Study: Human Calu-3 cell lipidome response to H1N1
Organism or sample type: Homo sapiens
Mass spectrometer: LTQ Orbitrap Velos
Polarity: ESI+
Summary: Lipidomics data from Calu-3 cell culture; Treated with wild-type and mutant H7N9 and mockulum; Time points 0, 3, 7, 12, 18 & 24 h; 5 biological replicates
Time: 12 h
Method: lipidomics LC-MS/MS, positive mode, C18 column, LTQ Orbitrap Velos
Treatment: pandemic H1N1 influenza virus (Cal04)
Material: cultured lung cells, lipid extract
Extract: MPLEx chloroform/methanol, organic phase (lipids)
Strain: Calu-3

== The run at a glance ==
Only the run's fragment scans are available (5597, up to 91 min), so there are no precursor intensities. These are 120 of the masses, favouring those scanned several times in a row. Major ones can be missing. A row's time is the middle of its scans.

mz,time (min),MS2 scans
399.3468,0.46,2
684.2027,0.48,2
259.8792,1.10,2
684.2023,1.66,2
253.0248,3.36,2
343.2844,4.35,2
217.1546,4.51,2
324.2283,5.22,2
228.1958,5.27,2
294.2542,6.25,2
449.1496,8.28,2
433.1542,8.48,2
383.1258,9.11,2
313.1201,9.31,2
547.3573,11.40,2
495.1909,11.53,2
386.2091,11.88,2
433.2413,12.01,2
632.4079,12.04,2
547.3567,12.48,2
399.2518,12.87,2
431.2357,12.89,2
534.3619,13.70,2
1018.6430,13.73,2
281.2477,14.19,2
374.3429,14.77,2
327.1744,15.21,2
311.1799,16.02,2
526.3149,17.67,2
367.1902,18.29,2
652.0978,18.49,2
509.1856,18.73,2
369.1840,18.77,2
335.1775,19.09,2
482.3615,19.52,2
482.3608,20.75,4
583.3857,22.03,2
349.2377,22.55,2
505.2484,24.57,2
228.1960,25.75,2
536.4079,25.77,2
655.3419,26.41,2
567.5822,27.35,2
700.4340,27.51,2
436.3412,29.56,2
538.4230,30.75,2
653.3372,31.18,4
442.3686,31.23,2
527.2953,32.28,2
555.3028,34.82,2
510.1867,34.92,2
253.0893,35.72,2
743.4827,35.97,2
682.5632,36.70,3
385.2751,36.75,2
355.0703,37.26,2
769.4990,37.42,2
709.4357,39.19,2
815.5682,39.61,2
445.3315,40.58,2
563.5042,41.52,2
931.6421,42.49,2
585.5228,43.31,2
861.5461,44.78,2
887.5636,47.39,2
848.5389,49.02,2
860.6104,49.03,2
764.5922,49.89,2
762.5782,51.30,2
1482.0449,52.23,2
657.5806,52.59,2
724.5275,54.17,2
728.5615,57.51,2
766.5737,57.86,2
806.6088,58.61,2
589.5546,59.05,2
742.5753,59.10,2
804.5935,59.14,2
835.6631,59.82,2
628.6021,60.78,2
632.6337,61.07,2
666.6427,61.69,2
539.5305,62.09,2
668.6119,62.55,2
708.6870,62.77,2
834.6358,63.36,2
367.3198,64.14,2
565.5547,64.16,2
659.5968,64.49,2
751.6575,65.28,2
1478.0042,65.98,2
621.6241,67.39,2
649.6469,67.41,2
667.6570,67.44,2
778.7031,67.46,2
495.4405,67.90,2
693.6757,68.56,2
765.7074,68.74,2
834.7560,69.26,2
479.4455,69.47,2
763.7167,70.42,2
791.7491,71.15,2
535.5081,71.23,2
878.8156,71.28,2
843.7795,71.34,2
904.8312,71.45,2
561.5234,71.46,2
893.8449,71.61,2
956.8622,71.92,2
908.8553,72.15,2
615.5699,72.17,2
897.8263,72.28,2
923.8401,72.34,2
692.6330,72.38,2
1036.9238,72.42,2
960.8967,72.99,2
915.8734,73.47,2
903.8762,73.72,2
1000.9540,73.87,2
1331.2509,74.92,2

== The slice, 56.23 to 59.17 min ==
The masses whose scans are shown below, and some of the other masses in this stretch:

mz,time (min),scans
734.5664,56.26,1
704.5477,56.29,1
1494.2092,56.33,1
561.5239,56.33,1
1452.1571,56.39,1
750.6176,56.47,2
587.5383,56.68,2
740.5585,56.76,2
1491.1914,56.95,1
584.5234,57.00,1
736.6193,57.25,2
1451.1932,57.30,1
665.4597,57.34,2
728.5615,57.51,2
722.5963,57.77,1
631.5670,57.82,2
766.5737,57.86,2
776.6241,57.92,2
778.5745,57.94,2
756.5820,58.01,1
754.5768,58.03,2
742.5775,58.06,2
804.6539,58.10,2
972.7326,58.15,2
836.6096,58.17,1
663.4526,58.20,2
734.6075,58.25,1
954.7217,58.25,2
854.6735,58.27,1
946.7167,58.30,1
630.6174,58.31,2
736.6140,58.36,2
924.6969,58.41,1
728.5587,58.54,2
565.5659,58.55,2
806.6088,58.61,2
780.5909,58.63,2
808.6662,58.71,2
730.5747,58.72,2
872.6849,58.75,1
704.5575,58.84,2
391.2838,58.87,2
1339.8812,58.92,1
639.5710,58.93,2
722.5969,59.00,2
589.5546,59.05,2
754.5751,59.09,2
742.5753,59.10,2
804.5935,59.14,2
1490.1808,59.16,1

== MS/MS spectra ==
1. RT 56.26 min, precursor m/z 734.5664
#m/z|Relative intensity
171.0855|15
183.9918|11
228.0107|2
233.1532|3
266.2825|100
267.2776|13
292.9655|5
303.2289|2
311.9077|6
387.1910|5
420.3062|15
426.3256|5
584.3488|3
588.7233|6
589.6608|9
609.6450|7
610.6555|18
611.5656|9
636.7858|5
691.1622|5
Best ion formula, uncertain: C40H81NO8P+.

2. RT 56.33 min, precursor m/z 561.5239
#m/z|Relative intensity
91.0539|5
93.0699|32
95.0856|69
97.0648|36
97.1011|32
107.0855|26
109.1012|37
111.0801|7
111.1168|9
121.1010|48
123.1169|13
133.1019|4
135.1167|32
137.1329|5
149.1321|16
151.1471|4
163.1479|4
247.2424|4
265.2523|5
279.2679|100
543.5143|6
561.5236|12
Best ion formula, uncertain: C37H69O3+.
Peak formulas, by exact mass: 561.5236 = C37H69O3+ precursor | 543.5143 = C37H67O2+ loss of H2O | 279.2679 = C19H35O+ | 265.2523 = C18H33O+ | 247.2424 = C18H31+ | 163.1479 = C12H19+ | 149.1321 = C11H17+ | 137.1329 = C10H17+ | 135.1167 = C10H15+ | 123.1169 = C9H15+ | 121.1010 = C9H13+ | 111.1168 = C8H15+ | 111.0801 = C7H11O+ | 109.1012 = C8H13+ | 107.0855 = C8H11+ | 97.1011 = C7H13+ | 97.0648 = C6H9O+ | 95.0856 = C7H11+ | 93.0699 = C7H9+ | 91.0539 = C7H7+

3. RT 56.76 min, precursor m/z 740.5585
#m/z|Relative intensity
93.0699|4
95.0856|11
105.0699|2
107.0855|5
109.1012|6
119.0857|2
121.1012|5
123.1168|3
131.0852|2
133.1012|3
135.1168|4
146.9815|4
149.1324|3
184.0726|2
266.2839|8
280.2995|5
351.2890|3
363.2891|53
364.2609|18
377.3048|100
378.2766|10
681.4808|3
Ion formula C42H79NO7P+; adduct and structure open. Likely class: Glycerophospholipids.
Peak formulas, by exact mass: 378.2766 = C19H41NO4P+ | 377.3048 = C24H41O3+ | 364.2609 = C18H39NO4P+ | 363.2891 = C23H39O3+ | 280.2995 = C19H38N+ | 266.2839 = C18H36N+ | 135.1168 = C10H15+ | 121.1012 = C9H13+ | 109.1012 = C8H13+ | 107.0855 = C8H11+ | 95.0856 = C7H11+ | 93.0699 = C7H9+

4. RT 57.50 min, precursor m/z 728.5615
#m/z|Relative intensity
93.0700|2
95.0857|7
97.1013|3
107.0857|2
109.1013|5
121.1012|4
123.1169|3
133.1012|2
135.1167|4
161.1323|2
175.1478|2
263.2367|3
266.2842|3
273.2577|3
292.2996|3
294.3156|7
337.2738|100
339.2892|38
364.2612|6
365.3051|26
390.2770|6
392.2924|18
C41H79NO7P+; most likely C41H78NO7P as [M+H]+. No structure assigned. This scan alone may not settle the call.
Peak formulas, by exact mass: 392.2924 = C20H43NO4P+ | 365.3051 = C23H41O3+ | 364.2612 = C18H39NO4P+ | 339.2892 = C21H39O3+ | 337.2738 = C21H37O3+ | 294.3156 = C20H40N+ | 109.1013 = C8H13+ | 95.0857 = C7H11+

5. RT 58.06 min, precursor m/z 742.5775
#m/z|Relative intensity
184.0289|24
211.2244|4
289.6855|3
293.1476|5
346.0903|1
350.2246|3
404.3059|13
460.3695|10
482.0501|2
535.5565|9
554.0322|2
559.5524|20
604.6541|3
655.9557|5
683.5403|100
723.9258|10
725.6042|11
A weak lead: PC O-34:3, C42H80NO7P, [M+H]+. This scan alone may not settle the call.
Peak formulas, by exact mass: 683.5403 = C40H76O6P+ loss of C2H5NO | 184.0289 = C8H9O3P+•

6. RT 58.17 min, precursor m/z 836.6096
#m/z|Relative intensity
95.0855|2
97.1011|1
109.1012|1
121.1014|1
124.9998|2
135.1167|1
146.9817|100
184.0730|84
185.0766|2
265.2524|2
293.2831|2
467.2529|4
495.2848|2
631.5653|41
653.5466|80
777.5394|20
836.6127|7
Ion C46H88NNaO8P+; neutral C46H88NO8P, RDBE 4; structure open.
Peak formulas, by exact mass: 836.6127 = C46H88NNaO8P+ precursor | 777.5394 = C43H79NaO8P+ loss of C3H9N | 467.2529 = C23H41NaO6P+ | 146.9817 = C2H5NaO4P+

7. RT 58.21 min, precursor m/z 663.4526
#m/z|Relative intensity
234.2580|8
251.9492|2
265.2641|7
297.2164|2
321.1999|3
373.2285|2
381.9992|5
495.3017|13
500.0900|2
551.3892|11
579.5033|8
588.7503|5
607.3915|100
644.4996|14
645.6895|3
Likely Tris(2,4-di-tert-butylphenyl)phosphate, CC(C)(C)c1ccc(OP(=O)(Oc2ccc(C(C)(C)C)cc2C(C)(C)C)Oc2ccc(C(C)(C)C)cc2C(C)(C)C)c(C(C)(C)C)c1 (C42H63O4P, [M+H]+). This scan alone may not settle the call.
Peak formulas, by exact mass: 607.3915 = C38H56O4P+ loss of C4H8 | 495.3017 = C31H44O3P+
Chance of each structure for C42H63O4P [M+H]+: Tris(2,4-di-tert-butylphenyl)phosphate, CC(C)(C)c1ccc(OP(=O)(Oc2ccc(C(C)(C)C)cc2C(C)(C)C)Oc2ccc(C(C)(C)C)cc2C(C)(C)C)c(C(C)(C)C)c1: 0.74 | tris(3,5-ditert-butylphenyl) phosphate, CC(C)(C)c1cc(OP(=O)(Oc2cc(C(C)(C)C)cc(C(C)(C)C)c2)Oc2cc(C(C)(C)C)cc(C(C)(C)C)c2)cc(C(C)(C)C)c1: 0.04 | not listed: 0.22

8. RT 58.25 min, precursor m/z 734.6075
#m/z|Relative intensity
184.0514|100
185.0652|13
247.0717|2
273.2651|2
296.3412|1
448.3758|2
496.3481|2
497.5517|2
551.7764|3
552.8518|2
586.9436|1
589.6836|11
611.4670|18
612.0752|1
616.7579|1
Best ion formula, uncertain: C41H85NO7P+.

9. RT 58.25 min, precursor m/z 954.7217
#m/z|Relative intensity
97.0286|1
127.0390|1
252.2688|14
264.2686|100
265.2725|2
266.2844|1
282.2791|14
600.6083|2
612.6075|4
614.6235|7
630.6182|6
A weak lead: Hex2Cer 42:2;O2, C54H101NO13, [M+H-H2O]+.
Peak formulas, by exact mass: 630.6182 = C42H80NO2+ | 614.6235 = C42H80NO+ | 282.2791 = C18H36NO+ | 264.2686 = C18H34N+ | 252.2688 = C17H34N+

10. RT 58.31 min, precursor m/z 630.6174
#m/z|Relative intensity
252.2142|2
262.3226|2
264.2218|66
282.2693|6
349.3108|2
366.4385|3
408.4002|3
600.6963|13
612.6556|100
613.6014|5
Ion formula C42H80NO2+; adduct and structure open. This scan alone may not settle the call. Some main peaks are unassigned, so the spectrum may be mixed.

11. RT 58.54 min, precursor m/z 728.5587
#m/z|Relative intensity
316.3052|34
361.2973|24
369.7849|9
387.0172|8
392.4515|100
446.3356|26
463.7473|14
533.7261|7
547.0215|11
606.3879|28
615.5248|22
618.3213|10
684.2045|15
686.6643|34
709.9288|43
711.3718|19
Ion formula C41H79NO7P+; adduct and structure open. This scan alone may not settle the call.

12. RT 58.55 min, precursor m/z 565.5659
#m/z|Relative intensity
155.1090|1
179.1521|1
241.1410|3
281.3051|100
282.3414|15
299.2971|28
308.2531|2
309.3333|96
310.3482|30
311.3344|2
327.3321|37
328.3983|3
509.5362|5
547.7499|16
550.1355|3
Ion formula C36H73N2O2+; adduct and structure open. This scan alone may not settle the call.

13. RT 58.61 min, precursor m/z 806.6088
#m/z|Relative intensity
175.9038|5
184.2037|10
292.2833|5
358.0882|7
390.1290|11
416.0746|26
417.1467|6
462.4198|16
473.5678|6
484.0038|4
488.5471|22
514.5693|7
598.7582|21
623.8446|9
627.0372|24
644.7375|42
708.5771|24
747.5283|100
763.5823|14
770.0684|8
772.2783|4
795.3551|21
Best ion formula, uncertain: C47H85NO7P+. This scan alone may not settle the call.

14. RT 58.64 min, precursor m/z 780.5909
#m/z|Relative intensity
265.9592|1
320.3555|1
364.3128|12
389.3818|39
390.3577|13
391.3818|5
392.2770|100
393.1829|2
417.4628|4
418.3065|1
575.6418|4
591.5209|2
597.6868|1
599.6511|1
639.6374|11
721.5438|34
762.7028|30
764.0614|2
Best ion formula, uncertain: C45H83NO7P+.

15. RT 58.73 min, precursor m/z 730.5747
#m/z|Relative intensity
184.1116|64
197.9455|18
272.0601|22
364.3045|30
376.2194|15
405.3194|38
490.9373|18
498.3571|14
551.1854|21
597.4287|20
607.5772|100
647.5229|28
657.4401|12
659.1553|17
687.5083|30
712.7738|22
Ion formula C41H81NO7P+; adduct and structure open. This scan alone may not settle the call.

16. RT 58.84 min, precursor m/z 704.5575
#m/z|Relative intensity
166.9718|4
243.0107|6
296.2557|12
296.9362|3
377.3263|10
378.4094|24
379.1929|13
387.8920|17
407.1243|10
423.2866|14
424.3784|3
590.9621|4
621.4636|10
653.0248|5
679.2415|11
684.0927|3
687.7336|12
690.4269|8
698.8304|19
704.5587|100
Ion formula C39H79NO7P+; adduct and structure open. This scan alone may not settle the call.

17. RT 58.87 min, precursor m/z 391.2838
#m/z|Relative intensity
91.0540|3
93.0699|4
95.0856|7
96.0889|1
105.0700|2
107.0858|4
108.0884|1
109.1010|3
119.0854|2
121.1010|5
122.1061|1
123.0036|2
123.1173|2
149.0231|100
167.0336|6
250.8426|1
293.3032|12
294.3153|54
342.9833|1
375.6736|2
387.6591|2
C24H39O4+; most likely C24H38O4 as [M+H]+. No structure assigned. Likely class: Benzene and substituted derivatives.
Peak formulas, by exact mass: 167.0336 = C8H7O4+ | 149.0231 = C8H5O3+ | 121.1010 = C9H13+ | 107.0858 = C8H11+ | 95.0856 = C7H11+ | 93.0699 = C7H9+

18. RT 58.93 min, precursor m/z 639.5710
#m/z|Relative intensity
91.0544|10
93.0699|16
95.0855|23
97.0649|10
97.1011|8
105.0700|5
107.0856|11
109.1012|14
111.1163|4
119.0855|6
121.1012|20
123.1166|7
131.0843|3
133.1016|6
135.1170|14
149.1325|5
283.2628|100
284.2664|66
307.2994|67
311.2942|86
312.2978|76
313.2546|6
Low-mass fragments fit 149.1325 C11H17+, 135.1170 C10H15+, 133.1016 C10H13+, 123.1166 C9H15+, 121.1012 C9H13+, 119.0855 C9H11+, 109.1012 C8H13+, 107.0856 C8H11+, 105.0700 C8H9+, 97.1011 C7H13+, 97.0649 C6H9O+, 95.0855 C7H11+, 93.0699 C7H9+, 91.0544 C7H7+.

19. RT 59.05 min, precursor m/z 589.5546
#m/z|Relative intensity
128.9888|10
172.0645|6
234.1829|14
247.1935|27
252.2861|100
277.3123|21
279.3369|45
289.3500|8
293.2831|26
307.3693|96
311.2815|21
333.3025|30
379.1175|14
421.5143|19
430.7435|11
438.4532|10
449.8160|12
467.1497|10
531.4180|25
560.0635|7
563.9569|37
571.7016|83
Ion formula C39H73O3+; adduct and structure open. This scan alone may not settle the call. Some main peaks are unassigned, so the spectrum may be mixed.

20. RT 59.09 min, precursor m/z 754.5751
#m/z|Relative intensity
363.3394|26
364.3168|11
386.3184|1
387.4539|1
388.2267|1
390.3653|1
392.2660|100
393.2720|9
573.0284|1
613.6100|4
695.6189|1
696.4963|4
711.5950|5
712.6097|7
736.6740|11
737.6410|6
Ion formula C43H81NO7P+; adduct and structure open. This scan alone may not settle the call.

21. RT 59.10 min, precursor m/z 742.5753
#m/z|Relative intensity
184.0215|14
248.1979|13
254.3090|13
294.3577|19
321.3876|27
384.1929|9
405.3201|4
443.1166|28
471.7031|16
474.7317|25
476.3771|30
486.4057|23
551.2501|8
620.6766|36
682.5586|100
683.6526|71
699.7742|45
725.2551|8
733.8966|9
Best ion formula, uncertain: C42H81NO7P+.

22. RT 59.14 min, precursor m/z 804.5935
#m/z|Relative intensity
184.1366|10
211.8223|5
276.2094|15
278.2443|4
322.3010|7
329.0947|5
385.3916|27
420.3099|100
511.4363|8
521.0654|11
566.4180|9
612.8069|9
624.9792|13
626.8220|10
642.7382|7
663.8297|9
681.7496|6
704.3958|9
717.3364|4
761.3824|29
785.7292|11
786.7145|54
Ion formula C47H83NO7P+; adduct and structure open. This scan alone may not settle the call.
Peak formulas, by exact mass: 420.3099 = C25H42NO4+

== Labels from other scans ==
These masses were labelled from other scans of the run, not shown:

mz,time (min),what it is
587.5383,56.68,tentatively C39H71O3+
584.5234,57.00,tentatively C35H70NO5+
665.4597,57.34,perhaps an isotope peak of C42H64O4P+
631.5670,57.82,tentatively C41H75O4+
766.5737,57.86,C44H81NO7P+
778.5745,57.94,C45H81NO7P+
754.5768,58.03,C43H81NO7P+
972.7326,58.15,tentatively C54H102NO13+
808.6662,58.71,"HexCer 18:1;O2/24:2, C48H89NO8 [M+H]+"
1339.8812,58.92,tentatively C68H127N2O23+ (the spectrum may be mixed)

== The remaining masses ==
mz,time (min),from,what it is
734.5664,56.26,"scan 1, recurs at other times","tentatively C40H81NO8P+ (perhaps background, or a peak's tail)"
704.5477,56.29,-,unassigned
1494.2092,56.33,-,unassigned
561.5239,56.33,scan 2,tentatively C37H69O3+
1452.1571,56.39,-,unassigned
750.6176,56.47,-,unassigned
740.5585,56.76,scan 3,C42H79NO7P+
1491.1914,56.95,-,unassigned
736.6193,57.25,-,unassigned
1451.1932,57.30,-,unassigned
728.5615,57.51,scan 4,probably C41H78NO7P [M+H]+
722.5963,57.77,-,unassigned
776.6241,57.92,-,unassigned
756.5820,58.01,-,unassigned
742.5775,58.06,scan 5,"tentatively PC O-34:3, C42H80NO7P [M+H]+"
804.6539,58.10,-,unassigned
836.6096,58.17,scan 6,C46H88NNaO8P+
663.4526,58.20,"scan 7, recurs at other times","likely Tris(2,4-di-tert-butylphenyl)phosphate, C42H63O4P [M+H]+, usually a lab contaminant (perhaps background, or a peak's tail)"
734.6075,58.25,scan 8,tentatively C41H85NO7P+
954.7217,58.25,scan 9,"tentatively Hex2Cer 42:2;O2, C54H101NO13 [M+H-H2O]+"
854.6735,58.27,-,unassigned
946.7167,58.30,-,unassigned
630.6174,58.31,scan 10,probably C42H80NO2+ (the spectrum may be mixed)
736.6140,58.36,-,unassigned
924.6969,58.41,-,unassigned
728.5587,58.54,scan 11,probably C41H79NO7P+
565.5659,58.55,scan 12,probably C36H73N2O2+
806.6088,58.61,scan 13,tentatively C47H85NO7P+
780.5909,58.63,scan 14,tentatively C45H83NO7P+
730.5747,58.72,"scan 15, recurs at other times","probably C41H81NO7P+ (perhaps background, or a peak's tail)"
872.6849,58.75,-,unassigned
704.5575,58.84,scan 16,probably C39H79NO7P+
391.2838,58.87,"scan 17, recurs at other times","probably C24H38O4 [M+H]+ (perhaps background, or a peak's tail)"
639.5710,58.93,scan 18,unassigned
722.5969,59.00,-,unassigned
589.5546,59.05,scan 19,probably C39H73O3+ (the spectrum may be mixed)
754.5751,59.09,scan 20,probably C43H81NO7P+
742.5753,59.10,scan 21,tentatively C42H81NO7P+
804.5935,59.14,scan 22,probably C47H83NO7P+
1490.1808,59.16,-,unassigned